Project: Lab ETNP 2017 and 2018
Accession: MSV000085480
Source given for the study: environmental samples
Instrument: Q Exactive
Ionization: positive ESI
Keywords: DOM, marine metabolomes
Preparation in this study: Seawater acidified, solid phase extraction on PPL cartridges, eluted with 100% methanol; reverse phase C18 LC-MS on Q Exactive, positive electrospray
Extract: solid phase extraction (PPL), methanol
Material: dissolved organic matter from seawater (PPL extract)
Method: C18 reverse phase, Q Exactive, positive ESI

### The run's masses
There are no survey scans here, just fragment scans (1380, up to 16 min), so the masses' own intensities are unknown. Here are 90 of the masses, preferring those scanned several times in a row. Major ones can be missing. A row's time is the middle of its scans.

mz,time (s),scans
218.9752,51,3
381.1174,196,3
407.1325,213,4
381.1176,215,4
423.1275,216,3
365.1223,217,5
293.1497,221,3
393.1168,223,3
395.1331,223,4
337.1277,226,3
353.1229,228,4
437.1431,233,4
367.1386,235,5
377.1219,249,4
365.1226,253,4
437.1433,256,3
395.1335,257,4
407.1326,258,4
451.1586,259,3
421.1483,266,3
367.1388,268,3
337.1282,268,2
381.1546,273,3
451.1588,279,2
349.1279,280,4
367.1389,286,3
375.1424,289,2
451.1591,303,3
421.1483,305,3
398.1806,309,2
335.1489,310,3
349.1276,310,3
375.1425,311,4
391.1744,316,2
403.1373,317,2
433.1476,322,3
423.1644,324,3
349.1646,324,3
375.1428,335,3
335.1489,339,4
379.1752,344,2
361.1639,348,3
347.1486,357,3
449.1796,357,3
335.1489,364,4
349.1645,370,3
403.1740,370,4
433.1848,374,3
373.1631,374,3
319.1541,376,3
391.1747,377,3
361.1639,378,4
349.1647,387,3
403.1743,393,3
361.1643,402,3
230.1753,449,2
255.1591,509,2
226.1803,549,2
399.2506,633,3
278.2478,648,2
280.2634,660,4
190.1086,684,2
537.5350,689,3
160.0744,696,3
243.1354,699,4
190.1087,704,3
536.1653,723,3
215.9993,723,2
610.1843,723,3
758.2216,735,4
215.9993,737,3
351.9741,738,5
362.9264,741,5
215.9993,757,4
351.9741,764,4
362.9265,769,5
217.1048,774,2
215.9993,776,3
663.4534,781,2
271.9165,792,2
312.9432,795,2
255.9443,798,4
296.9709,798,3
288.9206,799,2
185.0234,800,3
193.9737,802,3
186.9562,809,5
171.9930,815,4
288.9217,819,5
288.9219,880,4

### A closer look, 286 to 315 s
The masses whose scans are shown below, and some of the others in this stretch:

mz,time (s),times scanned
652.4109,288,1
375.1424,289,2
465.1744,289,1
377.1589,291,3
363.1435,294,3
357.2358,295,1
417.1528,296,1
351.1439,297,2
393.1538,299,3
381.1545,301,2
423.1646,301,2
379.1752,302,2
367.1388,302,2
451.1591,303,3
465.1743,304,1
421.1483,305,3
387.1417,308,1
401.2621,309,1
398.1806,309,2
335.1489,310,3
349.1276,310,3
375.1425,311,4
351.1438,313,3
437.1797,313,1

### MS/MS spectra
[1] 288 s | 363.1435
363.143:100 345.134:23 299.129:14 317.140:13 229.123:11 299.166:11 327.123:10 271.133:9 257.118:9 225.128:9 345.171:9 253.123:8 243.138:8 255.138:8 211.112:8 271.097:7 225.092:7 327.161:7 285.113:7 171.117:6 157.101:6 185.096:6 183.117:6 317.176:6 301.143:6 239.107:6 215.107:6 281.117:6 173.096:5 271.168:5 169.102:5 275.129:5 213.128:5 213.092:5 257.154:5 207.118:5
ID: Composition C19H23O7+; not identified further. May be an in-source fragment.

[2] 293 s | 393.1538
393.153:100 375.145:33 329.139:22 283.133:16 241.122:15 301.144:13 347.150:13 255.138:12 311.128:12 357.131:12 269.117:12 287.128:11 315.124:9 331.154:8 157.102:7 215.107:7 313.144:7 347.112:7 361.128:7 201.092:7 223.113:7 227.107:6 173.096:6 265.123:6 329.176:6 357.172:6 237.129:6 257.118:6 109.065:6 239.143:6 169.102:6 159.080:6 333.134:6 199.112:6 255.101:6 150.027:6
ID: Composition C20H25O8+; not identified further.

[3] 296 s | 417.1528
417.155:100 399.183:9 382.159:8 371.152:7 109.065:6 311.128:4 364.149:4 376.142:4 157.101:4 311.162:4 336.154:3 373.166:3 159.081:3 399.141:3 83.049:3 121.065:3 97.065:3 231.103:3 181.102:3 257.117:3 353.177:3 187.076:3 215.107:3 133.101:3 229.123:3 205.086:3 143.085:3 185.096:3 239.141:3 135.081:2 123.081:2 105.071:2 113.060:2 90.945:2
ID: Precursor loses H2O to 399.141. By mass alone: 157.101 C12H13+, 121.065 C8H9O+, 109.065 C7H9O+, 97.065 C6H9O+, 83.049 C5H7O+.

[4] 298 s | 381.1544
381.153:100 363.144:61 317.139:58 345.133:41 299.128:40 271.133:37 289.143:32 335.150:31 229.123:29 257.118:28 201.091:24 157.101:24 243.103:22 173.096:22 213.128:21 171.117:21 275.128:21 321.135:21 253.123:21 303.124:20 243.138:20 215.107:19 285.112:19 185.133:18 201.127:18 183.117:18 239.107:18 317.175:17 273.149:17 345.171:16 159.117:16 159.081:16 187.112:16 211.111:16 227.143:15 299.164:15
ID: Likely formula C19H24O8 ([M+H]+, ion C19H25O8+).

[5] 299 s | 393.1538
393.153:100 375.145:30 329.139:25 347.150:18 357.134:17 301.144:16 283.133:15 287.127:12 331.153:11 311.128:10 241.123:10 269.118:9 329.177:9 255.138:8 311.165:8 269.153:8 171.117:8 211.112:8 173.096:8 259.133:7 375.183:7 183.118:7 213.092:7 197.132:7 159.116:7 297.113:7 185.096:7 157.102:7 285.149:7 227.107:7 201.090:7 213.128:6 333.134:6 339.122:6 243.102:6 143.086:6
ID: Composition C20H25O8+; not identified further.

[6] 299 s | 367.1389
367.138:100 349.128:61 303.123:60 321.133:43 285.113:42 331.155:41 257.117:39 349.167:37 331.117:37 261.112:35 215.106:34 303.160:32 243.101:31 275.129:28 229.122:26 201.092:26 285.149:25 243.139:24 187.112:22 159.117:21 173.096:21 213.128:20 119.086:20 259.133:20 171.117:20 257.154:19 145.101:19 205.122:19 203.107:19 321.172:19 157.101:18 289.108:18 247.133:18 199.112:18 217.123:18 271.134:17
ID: Likely formula C18H22O8 ([M+H]+, ion C18H23O8+).

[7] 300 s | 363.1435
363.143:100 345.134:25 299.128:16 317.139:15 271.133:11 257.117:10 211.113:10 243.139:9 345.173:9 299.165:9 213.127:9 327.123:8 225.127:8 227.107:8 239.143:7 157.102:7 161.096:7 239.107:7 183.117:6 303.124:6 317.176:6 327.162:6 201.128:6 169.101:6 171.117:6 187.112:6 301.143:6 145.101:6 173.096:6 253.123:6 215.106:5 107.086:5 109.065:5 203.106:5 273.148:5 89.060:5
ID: Composition C19H23O7+; not identified further.

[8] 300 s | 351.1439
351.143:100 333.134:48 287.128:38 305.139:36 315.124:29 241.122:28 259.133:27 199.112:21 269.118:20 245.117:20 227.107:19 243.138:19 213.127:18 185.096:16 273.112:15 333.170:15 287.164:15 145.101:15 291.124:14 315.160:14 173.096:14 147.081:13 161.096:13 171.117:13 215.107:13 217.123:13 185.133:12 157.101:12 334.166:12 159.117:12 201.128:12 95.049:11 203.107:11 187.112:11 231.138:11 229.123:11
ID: Likely formula C18H22O7 ([M+H]+, ion C18H23O7+).

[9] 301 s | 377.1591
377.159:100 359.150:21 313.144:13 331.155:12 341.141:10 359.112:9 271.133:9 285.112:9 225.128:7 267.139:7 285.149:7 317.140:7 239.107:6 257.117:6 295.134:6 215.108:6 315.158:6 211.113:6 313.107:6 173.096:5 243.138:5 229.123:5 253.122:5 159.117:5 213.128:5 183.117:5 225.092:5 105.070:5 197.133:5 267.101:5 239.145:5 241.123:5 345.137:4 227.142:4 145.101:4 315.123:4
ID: Composition C20H25O7+; not identified further.

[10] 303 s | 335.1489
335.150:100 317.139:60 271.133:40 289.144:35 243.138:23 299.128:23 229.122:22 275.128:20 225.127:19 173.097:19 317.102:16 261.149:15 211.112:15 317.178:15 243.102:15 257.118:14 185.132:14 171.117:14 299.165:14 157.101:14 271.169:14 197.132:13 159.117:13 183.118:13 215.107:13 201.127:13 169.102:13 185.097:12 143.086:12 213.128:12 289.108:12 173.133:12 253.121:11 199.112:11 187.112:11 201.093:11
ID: Composition C18H23O6+; not identified further.

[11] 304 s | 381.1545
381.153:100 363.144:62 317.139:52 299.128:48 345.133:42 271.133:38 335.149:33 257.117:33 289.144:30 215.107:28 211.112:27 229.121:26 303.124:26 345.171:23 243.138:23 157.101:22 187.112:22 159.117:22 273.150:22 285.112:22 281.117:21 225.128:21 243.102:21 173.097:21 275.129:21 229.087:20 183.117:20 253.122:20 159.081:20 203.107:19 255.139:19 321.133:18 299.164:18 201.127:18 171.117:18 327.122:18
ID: Composition C19H25O8+; not identified further.

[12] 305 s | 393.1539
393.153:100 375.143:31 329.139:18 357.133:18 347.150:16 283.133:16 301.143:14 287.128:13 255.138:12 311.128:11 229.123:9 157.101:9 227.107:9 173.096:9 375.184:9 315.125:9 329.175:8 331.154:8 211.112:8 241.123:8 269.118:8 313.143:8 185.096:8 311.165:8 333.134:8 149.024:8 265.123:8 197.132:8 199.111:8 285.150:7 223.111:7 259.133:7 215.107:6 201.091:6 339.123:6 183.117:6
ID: Composition C20H25O8+; not identified further.

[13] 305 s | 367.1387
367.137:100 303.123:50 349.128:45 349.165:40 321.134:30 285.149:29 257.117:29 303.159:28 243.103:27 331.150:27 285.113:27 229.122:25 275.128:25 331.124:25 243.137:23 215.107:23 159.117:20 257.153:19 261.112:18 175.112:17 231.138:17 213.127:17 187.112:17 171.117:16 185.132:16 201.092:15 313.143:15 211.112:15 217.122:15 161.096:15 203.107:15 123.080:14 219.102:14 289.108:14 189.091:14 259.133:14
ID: Likely formula C18H22O8 ([M+H]+, ion C18H23O8+).
Chance of each structure for C18H22O8 [M+H]+: CC(O)c1oc(=O)cc2c1CC1OC(=O)C3(C)C(O)C(O)C(O)C2(C)C13 (in silico): 9%; Cc1c(C)c(CC(C(=O)O)C(=O)O)c(C)c(C)c1CC(C(=O)O)C(=O)O: 6%; CC(O)C1OC(=O)CC2=C1C(O)C1OC(=O)C3(C)C(O)C4OC4C2(C)C13: 5%; none of these: 80%

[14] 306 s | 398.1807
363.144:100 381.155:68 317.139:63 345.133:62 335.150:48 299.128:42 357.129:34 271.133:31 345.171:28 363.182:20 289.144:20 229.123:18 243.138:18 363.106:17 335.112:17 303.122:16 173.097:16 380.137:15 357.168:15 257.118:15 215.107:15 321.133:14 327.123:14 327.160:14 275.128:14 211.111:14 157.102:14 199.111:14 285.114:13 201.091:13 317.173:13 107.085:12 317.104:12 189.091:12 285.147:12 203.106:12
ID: Likely formula C19H24O8 ([M+NH4]+, ion C19H28NO8+).

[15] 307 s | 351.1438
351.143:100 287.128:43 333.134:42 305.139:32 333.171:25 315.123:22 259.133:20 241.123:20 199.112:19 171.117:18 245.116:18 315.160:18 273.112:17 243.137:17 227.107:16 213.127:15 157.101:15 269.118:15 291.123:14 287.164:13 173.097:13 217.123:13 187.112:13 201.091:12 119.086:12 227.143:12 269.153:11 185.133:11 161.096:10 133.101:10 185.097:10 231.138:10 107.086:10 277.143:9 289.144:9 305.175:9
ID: Likely formula C18H22O7 ([M+H]+, ion C18H23O7+).
Chance of each structure for C18H22O7 [M+H]+: CCc1oc(=O)cc2c1CC1OC(=O)C3(C)C(O)C(O)C(O)C2(C)C13: 8%; CC1C(=O)OC2CC34C5CC(C(C)(C)C)C3C(=O)OC4(C(=O)O5)C21O: 4%; none of these: 88%

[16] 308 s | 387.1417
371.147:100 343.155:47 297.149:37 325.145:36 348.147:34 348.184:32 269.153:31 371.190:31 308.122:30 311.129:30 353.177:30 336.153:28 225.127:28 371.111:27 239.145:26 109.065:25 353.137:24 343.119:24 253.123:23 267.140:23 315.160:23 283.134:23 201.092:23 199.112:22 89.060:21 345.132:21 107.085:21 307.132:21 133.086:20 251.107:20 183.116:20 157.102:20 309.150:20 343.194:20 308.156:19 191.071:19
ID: Likely formula C19H24O7 ([M+Na]+, ion C19H24NaO7+).

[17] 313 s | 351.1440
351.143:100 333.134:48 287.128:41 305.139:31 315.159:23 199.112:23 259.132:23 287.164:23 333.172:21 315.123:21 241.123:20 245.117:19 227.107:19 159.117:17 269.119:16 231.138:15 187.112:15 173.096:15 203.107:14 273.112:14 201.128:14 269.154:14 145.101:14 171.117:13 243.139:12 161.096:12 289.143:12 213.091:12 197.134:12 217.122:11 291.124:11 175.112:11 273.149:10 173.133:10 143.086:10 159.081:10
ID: Likely formula C18H22O7 ([M+H]+, ion C18H23O7+).

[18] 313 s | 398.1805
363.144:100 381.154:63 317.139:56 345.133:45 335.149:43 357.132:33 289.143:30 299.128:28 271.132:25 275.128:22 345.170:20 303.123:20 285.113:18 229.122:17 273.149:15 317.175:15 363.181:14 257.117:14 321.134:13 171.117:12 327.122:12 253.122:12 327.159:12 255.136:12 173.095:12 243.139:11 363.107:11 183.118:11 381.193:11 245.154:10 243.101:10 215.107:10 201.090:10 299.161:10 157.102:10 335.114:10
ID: Likely formula C19H24O8 ([M+NH4]+, ion C19H28NO8+).

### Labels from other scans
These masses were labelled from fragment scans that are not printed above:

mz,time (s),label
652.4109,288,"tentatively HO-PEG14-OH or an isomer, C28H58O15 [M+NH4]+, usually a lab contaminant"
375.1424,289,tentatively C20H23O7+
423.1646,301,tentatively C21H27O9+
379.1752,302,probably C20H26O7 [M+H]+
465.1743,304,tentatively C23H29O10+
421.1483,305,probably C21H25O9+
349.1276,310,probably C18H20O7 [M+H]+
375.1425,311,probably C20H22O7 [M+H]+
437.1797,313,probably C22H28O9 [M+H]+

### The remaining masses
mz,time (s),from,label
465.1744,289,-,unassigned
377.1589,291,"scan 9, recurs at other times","C20H25O7+ (perhaps background, or a peak's tail)"
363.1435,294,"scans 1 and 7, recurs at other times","C19H23O7+ (perhaps background, or a peak's tail)"
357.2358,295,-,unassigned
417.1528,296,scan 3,unassigned
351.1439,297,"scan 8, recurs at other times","probably C18H22O7 [M+H]+ (perhaps background, or a peak's tail)"
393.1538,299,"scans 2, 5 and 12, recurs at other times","C20H25O8+ (perhaps background, or a peak's tail)"
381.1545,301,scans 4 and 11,probably C19H24O8 [M+H]+
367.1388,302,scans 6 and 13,probably C18H22O8 [M+H]+
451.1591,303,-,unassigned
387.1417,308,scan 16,probably C19H24O7 [M+Na]+
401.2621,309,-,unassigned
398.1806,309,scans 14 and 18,probably C19H24O8 [M+NH4]+
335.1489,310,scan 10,C18H23O6+
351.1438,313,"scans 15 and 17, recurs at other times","probably C18H22O7 [M+H]+ (perhaps background, or a peak's tail)"